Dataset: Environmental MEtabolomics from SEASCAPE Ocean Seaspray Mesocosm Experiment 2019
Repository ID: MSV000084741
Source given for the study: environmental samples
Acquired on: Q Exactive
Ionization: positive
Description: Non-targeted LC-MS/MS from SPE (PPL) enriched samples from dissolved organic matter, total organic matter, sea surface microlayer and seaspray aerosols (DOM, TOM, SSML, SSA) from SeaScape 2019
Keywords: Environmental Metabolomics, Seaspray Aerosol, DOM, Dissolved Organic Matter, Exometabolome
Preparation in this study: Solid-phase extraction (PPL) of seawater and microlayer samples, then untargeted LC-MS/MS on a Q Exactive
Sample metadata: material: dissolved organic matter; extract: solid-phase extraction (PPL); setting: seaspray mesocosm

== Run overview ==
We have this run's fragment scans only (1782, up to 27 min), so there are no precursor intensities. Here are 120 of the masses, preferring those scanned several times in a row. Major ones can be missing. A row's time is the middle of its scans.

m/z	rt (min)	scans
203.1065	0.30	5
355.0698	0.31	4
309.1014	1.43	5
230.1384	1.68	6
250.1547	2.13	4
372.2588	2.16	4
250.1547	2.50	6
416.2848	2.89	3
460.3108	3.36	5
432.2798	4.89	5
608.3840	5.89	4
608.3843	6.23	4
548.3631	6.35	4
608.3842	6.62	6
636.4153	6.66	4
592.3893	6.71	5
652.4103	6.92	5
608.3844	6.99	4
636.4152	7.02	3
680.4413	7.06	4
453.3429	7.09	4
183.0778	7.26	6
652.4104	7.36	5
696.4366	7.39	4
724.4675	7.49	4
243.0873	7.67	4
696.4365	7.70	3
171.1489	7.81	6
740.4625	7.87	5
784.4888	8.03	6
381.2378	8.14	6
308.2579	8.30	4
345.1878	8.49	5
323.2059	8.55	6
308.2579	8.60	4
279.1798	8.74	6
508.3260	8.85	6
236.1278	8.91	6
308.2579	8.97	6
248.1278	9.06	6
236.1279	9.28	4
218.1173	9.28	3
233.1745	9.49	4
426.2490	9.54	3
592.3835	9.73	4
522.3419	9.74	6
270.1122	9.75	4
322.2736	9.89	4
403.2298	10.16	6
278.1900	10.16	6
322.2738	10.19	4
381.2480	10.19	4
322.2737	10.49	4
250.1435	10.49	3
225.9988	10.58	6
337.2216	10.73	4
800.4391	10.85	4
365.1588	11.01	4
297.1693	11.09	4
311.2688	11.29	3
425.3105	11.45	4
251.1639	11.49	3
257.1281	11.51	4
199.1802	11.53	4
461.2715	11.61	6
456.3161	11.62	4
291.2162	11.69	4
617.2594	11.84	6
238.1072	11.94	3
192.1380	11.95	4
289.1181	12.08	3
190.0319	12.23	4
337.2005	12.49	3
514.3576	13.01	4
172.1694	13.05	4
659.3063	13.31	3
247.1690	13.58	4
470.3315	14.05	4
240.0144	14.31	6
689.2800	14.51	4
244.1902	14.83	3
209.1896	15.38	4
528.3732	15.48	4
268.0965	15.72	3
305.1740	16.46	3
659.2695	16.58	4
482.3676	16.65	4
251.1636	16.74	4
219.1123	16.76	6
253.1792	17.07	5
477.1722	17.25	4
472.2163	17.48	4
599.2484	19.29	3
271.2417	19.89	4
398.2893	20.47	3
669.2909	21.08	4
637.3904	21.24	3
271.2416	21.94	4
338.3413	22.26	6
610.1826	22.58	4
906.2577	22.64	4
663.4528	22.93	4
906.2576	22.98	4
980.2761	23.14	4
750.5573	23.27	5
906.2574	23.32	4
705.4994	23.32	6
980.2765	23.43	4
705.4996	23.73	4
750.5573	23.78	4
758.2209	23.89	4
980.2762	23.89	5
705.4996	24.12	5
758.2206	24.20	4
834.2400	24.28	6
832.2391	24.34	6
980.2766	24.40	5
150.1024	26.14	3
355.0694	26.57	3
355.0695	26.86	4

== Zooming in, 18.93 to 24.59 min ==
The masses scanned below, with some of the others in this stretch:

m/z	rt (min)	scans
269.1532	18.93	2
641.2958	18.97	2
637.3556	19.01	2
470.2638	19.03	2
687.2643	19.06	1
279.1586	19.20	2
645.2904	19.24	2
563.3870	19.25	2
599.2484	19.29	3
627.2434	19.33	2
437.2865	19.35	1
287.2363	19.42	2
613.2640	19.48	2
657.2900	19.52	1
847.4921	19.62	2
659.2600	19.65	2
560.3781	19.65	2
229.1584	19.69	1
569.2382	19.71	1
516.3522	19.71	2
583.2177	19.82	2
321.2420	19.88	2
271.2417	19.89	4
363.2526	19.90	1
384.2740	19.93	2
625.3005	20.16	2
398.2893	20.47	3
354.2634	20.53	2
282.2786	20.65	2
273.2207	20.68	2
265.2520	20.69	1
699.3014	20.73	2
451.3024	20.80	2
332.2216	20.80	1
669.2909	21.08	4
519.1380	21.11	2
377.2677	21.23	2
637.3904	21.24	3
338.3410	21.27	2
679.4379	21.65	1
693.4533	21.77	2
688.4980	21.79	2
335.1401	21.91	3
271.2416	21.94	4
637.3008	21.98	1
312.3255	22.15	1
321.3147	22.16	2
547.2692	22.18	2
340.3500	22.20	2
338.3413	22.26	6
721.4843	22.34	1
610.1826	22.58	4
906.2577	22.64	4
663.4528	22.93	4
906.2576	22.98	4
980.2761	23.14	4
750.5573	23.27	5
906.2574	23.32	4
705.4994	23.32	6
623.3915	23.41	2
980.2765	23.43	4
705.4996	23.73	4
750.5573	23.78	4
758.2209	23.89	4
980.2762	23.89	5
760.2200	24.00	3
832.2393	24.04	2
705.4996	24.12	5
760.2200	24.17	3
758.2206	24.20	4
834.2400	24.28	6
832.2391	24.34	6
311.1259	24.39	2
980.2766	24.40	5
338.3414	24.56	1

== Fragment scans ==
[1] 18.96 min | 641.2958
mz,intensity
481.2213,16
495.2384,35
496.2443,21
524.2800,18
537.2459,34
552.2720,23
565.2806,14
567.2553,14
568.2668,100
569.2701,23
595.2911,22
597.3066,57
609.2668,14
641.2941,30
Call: Ion C36H41N4O7+, likely [M+H]+ of C36H40N4O7; structure open. Class: Tetrapyrroles and derivatives.
Candidates for C36H40N4O7 [M+H]+, with the chance of each: 4% CCC1c2cc3[nH]c4c(c3C)C(=O)C(O)(C(=O)OC)c4c3nc(cc4[nH]c(cc(n2)C1C)c(C(C)=O)c4C)C(C)C3CCC(=O)OC; 3% CCC1=C(C)C2=CC3=NC(=C(C)C3=CO)C=C3NC(=C(CC(=O)OC)C4=NC(=CC1=N2)C(C)=C4C(=O)OC)C(CCC(=O)OC)C3C; 3% CCC1=C(C)C2=NC1=CC1=NC(=C(CC(=O)OC)C3=NC(=CC4=NC(=C2)C(C(C)O)=C4C)C(C)C3CCC(=O)OC)C(C(=O)O)=C1C (in silico); 90% none of these
Peak assignments: 495.2384 C30H31N4O3+ loss of C6H10O4; 496.2443 C27H34N3O6+ loss of C9H7NO; 524.2800 C34H38NO4+ loss of C2H3N3O3; 537.2459 C29H35N3O7+•; 565.2806 C34H37N4O4+ loss of C2H4O3; 568.2668 C33H36N4O5+•; 595.2911 C35H39N4O5+ loss of CH2O2; 597.3066 C35H41N4O5+ loss of CO2; 641.2941 precursor

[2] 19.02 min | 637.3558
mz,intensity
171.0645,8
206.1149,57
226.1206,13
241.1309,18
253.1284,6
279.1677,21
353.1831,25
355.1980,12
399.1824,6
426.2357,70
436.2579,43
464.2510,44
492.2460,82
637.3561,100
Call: Ion C33H50N4NaO7+, likely [M+Na]+ of C33H50N4O7; structure open.
Peak assignments: 206.1149 C10H17NNaO2+; 226.1206 C13H17NNaO+; 241.1309 C13H18N2NaO+; 279.1677 C13H24N2NaO3+; 353.1831 C19H26N2NaO3+; 426.2357 C22H33N3NaO4+; 464.2510 C25H35N3NaO4+ loss of C8H15NO3; 492.2460 C26H35N3NaO5+ loss of C7H15NO2; 637.3561 precursor

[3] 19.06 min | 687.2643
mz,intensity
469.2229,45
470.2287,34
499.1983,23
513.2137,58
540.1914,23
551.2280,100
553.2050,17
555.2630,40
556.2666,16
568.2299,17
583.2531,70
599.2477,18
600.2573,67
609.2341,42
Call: Ranked ion formulas (unconfirmed): C36H39N4O10+, score 0.21.

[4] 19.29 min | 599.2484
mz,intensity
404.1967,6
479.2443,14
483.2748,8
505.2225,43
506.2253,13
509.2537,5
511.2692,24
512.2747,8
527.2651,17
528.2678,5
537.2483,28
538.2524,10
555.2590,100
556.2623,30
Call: Ion C33H35N4O7+, likely [M+H]+ of C33H34N4O7; structure open.
Peak assignments: 404.1967 C24H26N3O3+ loss of C9H9NO4; 479.2443 C30H31N4O2+ loss of C3H4O5; 483.2748 C30H35N4O2+ loss of C3O5; 509.2537 C31H33N4O3+ loss of C2H2O4; 511.2692 C31H35N4O3+ loss of C2O4; 527.2651 C31H35N4O4+ loss of C2O3; 537.2483 C32H33N4O4+ loss of CH2O3; 555.2590 C32H35N4O5+ loss of CO2

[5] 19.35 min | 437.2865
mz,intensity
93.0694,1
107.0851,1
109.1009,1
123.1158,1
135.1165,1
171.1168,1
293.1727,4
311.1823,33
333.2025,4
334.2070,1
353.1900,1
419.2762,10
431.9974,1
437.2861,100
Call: Ion C23H42NaO6+, likely [M+Na]+ of C23H42O6; structure open.
Candidates for C23H42O6 [M+Na]+, with the chance of each: 10% CC(C)CC1OC(=O)C(C)C(O)C(C)C(O)C(C)CC(C)C(=O)C(C)C(O)C1C; 5% CCC1OC(=O)C(C)C(C)C(C)C(C)C(C)(O)CC(C)C(=O)C(C)C(O)C1(C)O; 3% CCC(C)C1OC(=O)C(C)C(O)C(C)C(O)C(C)CC(C)C(=O)C(C)C(O)C1C; 82% none of these
Peak assignments: 171.1168 C13H15+; 293.1727 C15H26NaO4+ loss of C8H16O2; 311.1823 C15H28NaO5+ loss of C8H14O; 333.2025 C18H30NaO4+ loss of C5H12O2; 419.2762 C23H40NaO5+ loss of H2O; 437.2861 precursor

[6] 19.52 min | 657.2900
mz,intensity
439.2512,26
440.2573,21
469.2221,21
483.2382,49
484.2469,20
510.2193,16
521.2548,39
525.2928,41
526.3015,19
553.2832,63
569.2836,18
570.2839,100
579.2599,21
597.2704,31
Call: Best formula C29H37FN10O7 as [M+H]+; not identified further.
Peak assignments: 439.2512 C17H31N10O4+; 484.2469 C24H31FN7O3+ loss of C5H7N3O4; 510.2193 C23H28N9O5+ loss of C6H10FNO2; 521.2548 C27H32FN7O3+•; 526.3015 C26H38N8O4+•; 570.2839 C28H37FN7O5+ loss of CHN3O2

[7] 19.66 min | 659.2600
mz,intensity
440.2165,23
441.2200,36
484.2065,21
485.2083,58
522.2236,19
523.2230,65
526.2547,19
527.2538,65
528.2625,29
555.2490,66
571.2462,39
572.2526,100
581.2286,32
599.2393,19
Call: Neutral losses: C2H4O2 to 599.2393. Ranked ion formulas (unconfirmed): C39H40NaO8+, score 0.35.

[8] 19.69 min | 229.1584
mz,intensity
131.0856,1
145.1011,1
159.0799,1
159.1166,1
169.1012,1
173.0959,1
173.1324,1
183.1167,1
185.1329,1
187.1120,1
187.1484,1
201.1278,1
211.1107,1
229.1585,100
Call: The ion is C16H21O+.
Peak assignments: 131.0856 C10H11+ loss of C6H10O; 145.1011 C11H13+ loss of C5H8O; 159.0799 C11H11O+ loss of C5H10; 159.1166 C12H15+ loss of C4H6O; 169.1012 C13H13+ loss of C3H8O; 173.0959 C12H13O+ loss of C4H8; 173.1324 C13H17+ loss of C3H4O; 183.1167 C14H15+ loss of C2H6O; 185.1329 C14H17+ loss of C2H4O; 187.1120 C13H15O+ loss of C3H6; 187.1484 C14H19+ loss of C2H2O; 201.1278 C14H17O+ loss of C2H4; 229.1585 precursor

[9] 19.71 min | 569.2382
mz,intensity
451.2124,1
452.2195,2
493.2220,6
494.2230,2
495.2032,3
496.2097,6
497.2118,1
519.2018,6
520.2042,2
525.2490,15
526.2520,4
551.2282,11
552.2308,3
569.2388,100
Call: The ion is C32H33N4O6+.
Peak assignments: 451.2124 C28H27N4O2+ loss of C4H6O4; 493.2220 C30H29N4O3+ loss of C2H4O3; 519.2018 C31H27N4O4+; 525.2490 C31H33N4O4+ loss of CO2; 551.2282 C32H31N4O5+ loss of H2O; 569.2388 precursor

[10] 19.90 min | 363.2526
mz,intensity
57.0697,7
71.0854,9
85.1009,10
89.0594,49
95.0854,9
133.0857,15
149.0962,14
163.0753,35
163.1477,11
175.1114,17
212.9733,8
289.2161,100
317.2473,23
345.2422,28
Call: Ion C22H35O4+, likely [M+H]+ of C22H34O4; structure open.
Peak assignments: 57.0697 C4H9+; 71.0854 C5H11+; 85.1009 C6H13+; 95.0854 C7H11+; 149.0962 C10H13O+; 163.0753 C10H11O2+; 163.1477 C12H19+; 175.1114 C12H15O+ loss of C10H20O3; 289.2161 C19H29O2+ loss of C3H6O2; 317.2473 C21H33O2+ loss of CH2O2; 345.2422 C22H33O3+ loss of H2O

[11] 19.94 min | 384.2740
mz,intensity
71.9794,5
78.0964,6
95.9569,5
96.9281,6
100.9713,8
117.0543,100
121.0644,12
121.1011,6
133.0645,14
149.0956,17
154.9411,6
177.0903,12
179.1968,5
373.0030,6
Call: Ion formula probably C21H38NO5+.
Peak assignments: 117.0543 C5H9O3+; 121.0644 C8H9O+; 121.1011 C9H13+; 133.0645 C9H9O+; 149.0956 C10H13O+; 177.0903 C11H13O2+

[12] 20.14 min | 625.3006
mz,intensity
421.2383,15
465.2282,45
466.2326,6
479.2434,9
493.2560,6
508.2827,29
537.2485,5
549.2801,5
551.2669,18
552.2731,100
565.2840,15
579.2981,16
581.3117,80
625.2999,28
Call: Ion C36H41N4O6+, likely [M+H]+ of C36H40N4O6; structure open.
Candidates for C36H40N4O6 [M+H]+, with the chance of each: 22% C=Cc1c(C)c2cc3nc(c(CC(=O)OC)c4nc(cc5[nH]c(cc1[nH]2)c(C)c5CC)C(C)=C4C(=O)O)C(CCC(=O)OC)C3C; 78% none of these
Peak assignments: 421.2383 C28H29N4+; 465.2282 C29H29N4O2+ loss of C7H12O4; 479.2434 C30H31N4O2+ loss of C6H10O4; 537.2485 C32H33N4O4+ loss of C4H8O2; 551.2669 C35H37NO5+•; 552.2731 C35H38NO5+ loss of CH3N3O; 581.3117 C35H41N4O4+ loss of CO2; 625.2999 precursor

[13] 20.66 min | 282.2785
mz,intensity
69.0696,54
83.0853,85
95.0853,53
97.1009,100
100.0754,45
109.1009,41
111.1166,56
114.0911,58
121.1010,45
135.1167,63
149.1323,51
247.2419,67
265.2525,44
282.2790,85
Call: A weak lead: FA 18:1 amide, C18H35NO, [M+H]+.
Peak assignments: 69.0696 C5H9+; 83.0853 C6H11+ loss of C12H25NO; 95.0853 C7H11+ loss of C11H25NO; 97.1009 C7H13+ loss of C11H23NO; 100.0754 C5H10NO+ loss of C13H26; 109.1009 C8H13+ loss of C10H23NO; 111.1166 C8H15+ loss of C10H21NO; 114.0911 C6H12NO+ loss of C12H24; 121.1010 C9H13+; 135.1167 C10H15+; 149.1323 C11H17+; 247.2419 C18H31+ loss of H2O + NH3; 265.2525 C18H33O+ loss of NH3; 282.2790 precursor

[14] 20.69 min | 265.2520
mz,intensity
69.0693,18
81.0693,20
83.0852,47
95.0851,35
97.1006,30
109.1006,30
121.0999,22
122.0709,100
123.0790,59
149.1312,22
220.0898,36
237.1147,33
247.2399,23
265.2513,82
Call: Comes out with scan 13, and together they fit one molecule, C18H35NO, as [M+H]+ there and [M+H-NH3]+ here. So this ion is probably C18H33O+.

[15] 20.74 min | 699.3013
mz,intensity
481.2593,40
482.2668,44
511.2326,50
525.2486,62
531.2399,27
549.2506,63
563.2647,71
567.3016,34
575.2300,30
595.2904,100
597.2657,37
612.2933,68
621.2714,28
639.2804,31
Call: Neutral losses: C2H4O2 to 639.2804. Ranked ion formulas (unconfirmed): C38H43N4O9+, score 0.25.

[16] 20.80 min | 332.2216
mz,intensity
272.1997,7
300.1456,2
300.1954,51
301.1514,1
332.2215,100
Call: The ion is C20H30NO3+.
Peak assignments: 272.1997 C18H26NO+ loss of C2H4O2; 300.1954 C19H26NO2+ loss of CH4O; 332.2215 precursor

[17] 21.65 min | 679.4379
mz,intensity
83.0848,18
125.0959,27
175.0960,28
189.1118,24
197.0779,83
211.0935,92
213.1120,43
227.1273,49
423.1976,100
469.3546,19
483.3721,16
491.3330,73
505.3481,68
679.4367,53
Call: Ion formula probably C36H64NaO10+.
Peak assignments: 83.0848 C6H11+; 125.0959 C8H13O+; 175.0960 C8H15O4+; 189.1118 C9H17O4+; 197.0779 C8H14NaO4+; 211.0935 C9H16NaO4+; 213.1120 C11H17O4+; 227.1273 C12H19O4+; 423.1976 C20H32NaO8+; 491.3330 C27H48NaO6+ loss of C9H16O4; 505.3481 C28H50NaO6+ loss of C8H14O4; 679.4367 precursor

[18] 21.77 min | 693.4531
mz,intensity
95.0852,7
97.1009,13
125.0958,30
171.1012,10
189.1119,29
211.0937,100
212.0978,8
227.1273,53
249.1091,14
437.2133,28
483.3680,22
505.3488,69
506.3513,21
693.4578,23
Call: Ion formula probably C37H66NaO10+.
Peak assignments: 95.0852 C7H11+; 97.1009 C7H13+; 125.0958 C8H13O+; 171.1012 C9H15O3+; 189.1119 C9H17O4+; 211.0937 C9H16NaO4+; 227.1273 C12H19O4+; 249.1091 C12H18NaO4+; 437.2133 C21H34NaO8+; 483.3680 C28H51O6+; 505.3488 C28H50NaO6+ loss of C9H16O4; 693.4578 precursor

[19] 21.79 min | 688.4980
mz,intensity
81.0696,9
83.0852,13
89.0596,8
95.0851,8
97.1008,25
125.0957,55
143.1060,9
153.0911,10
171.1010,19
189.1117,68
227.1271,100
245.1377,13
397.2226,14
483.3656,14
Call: Ion formula probably C37H70NO10+.
Peak assignments: 81.0696 C6H9+; 83.0852 C6H11+; 95.0851 C7H11+; 97.1008 C7H13+; 125.0957 C8H13O+; 143.1060 C8H15O2+; 153.0911 C9H13O2+; 171.1010 C9H15O3+; 189.1117 C9H17O4+; 227.1271 C12H19O4+; 245.1377 C12H21O5+

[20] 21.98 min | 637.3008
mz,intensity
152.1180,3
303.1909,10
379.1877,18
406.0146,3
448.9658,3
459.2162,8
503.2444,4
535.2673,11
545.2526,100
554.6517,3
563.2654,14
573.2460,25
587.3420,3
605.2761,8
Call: Ion C37H41N4O6+, likely [M+H]+ of C37H40N4O6; structure open.
Candidates for C37H40N4O6 [M+H]+, with the chance of each: 8% C=Cc1c(C)c2cc3nc(c(CC(=O)OC)c4[nH]c(cc5nc(cc1[nH]2)C(C)=C5CC)c(C)c4C(=O)OC)C(CCC(=O)OC)=C3C (in silico); 3% C=Cc1cc2cc3[nH]c(cc4nc(cc5nc(cc1[nH]2)C(C)=C5CCC(=O)OC)C(CCC(=O)OC)=C4C)c(C)c3CCC(=O)OC; 89% none of these
Peak assignments: 303.1909 C14H27N2O5+; 379.1877 C22H25N3O3+•; 503.2444 C32H31N4O2+ loss of C5H10O4; 535.2673 C30H37N3O6+•; 545.2526 C34H33N4O3+ loss of C3H8O3; 563.2654 C34H35N4O4+ loss of C3H6O2; 605.2761 C36H37N4O5+ loss of CH4O

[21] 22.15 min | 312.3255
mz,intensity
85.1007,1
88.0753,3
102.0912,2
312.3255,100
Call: Tentatively 4-hexadecylmorpholine, CCCCCCCCCCCCCCCCN1CCOCC1 or a related isomer (C20H41NO, [M+H]+).
Peak assignments: 85.1007 C6H13+; 88.0753 C4H10NO+; 102.0912 C5H12NO+; 312.3255 precursor

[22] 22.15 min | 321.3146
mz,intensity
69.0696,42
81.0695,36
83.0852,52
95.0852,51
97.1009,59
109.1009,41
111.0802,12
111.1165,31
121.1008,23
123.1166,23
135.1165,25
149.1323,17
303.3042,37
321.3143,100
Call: Ion C22H41O+, likely [M+H-H2O]+ of C22H42O2; structure open.
Peak assignments: 69.0696 C5H9+; 81.0695 C6H9+; 83.0852 C6H11+; 95.0852 C7H11+; 97.1009 C7H13+; 109.1009 C8H13+; 111.0802 C7H11O+; 111.1165 C8H15+; 121.1008 C9H13+; 123.1166 C9H15+ loss of C13H26O; 135.1165 C10H15+ loss of C12H26O; 149.1323 C11H17+ loss of C11H24O; 303.3042 C22H39+ loss of H2O; 321.3143 precursor

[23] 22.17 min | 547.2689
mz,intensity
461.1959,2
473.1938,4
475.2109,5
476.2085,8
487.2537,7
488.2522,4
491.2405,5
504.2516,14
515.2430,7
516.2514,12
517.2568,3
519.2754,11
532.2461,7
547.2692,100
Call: Ion formula probably C34H35N4O3+.
Candidates for C34H34N4O3 [M+H]+, with the chance of each: 35% C=CC1=C(C)C2=NC1=CC1=NC(=CC3=C(C)C4=C(O)C5(OC)C(=O)CCC6C(=C5C4=N3)NC(=C2)C6C)C(CC)=C1C; 65% none of these
Peak assignments: 461.1959 C29H25N4O2+ loss of C5H10O; 475.2109 C30H27N4O2+ loss of C4H8O; 476.2085 C31H28N2O3+•; 515.2430 C33H31N4O2+ loss of CH4O; 516.2514 C33H32N4O2+•; 519.2754 C33H35N4O2+ loss of CO; 532.2461 C33H32N4O3+•; 547.2692 precursor

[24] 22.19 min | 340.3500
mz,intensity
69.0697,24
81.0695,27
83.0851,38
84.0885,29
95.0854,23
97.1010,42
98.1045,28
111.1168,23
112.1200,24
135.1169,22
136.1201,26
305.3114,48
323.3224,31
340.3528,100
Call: Neutral losses: NH3 to 323.3224. Low-mass fragments fit 135.1169 C10H15+, 111.1168 C8H15+, 97.1010 C7H13+, 95.0854 C7H11+, 83.0851 C6H11+, 81.0695 C6H9+, 69.0697 C5H9+.

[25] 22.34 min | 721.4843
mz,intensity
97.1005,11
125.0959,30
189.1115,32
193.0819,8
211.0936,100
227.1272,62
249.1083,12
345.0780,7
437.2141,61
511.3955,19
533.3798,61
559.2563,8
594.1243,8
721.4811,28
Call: Ion formula probably C39H70NaO10+.
Peak assignments: 97.1005 C7H13+; 125.0959 C8H13O+; 189.1115 C9H17O4+; 211.0936 C9H16NaO4+; 227.1272 C12H19O4+; 345.0780 C12H18NaO10+; 437.2141 C21H34NaO8+; 511.3955 C28H56NaO6+; 533.3798 C30H54NaO6+ loss of C9H16O4; 721.4811 precursor

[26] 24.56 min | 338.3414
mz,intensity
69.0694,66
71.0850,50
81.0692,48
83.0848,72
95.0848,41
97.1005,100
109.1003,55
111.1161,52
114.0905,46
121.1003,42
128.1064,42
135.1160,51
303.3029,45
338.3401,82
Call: A weak lead: FA 22:1 amide, C22H43NO, [M+H]+.
Peak assignments: 69.0694 C5H9+; 71.0850 C5H11+; 81.0692 C6H9+; 83.0848 C6H11+; 95.0848 C7H11+; 97.1005 C7H13+; 109.1003 C8H13+; 111.1161 C8H15+; 114.0905 C6H12NO+; 121.1003 C9H13+; 128.1064 C7H14NO+; 135.1160 C10H15+; 338.3401 precursor

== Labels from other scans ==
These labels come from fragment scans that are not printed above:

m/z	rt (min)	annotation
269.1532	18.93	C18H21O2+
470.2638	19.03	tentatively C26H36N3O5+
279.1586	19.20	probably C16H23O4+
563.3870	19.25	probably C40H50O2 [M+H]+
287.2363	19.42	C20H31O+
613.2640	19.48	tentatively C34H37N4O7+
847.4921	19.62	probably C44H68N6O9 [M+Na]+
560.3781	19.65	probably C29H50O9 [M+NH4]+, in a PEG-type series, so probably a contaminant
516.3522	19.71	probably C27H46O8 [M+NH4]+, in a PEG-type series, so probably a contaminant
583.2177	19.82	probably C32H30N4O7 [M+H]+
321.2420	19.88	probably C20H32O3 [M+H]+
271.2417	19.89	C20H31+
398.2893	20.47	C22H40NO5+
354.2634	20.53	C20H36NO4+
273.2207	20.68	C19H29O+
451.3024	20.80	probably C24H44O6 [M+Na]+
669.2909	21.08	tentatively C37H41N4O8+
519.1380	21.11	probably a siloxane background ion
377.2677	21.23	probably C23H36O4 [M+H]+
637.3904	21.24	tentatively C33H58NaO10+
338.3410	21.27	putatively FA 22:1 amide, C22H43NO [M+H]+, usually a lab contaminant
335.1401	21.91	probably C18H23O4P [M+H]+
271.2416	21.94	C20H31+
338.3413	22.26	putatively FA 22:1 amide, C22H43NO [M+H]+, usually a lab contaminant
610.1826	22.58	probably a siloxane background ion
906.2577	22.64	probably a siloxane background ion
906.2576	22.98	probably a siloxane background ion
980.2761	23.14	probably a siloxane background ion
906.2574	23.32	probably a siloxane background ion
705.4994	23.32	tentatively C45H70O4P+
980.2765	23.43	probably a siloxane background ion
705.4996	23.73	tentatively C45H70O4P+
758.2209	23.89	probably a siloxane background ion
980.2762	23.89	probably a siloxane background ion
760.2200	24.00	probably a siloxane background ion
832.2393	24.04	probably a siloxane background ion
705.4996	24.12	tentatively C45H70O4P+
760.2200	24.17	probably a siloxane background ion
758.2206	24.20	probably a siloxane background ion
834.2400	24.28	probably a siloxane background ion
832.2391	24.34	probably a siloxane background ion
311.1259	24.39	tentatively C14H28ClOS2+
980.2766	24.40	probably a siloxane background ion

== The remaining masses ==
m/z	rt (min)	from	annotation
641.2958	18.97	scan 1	probably C36H40N4O7 [M+H]+
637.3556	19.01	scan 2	probably C33H50N4O7 [M+Na]+
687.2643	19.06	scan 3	unknown
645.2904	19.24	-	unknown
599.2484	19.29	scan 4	probably C33H34N4O7 [M+H]+
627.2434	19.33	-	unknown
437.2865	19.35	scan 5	probably C23H42O6 [M+Na]+
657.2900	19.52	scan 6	probably C29H37FN10O7 [M+H]+
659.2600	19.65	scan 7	unknown
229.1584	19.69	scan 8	C16H21O+
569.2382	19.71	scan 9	C32H33N4O6+
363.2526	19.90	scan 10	probably C22H34O4 [M+H]+
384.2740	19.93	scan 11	tentatively C21H38NO5+, in a PEG-type series, so probably a contaminant
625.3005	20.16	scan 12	probably C36H40N4O6 [M+H]+
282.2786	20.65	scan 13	tentatively FA 18:1 amide, C18H35NO [M+H]+, usually a lab contaminant
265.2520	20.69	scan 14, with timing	probably [M+H-NH3]+ of the molecule that gives 282.2786 (tentatively FA 18:1 amide), usually a lab contaminant
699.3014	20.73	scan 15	unknown
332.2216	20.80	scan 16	C20H30NO3+
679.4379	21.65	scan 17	tentatively C36H64NaO10+
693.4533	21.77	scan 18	tentatively C37H66NaO10+
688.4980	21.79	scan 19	tentatively C37H70NO10+
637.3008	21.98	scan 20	probably C37H40N4O6 [M+H]+
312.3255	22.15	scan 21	tentatively 4-hexadecylmorpholine or an isomer, C20H41NO [M+H]+, usually a lab contaminant
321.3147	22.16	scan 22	probably C22H42O2 [M+H-H2O]+
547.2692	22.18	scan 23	tentatively C34H35N4O3+
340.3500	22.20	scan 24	unknown
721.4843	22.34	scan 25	tentatively C39H70NaO10+
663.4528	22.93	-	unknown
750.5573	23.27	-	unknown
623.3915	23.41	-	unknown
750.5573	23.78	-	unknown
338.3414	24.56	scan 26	tentatively FA 22:1 amide, C22H43NO [M+H]+, usually a lab contaminant

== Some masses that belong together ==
- At 20.65 min, 2 masses probably come from one molecule, tentatively FA 18:1 amide (C18H35NO), usually a lab contaminant: 282.2786 [M+H]+ and 265.2520 [M+H-NH3]+.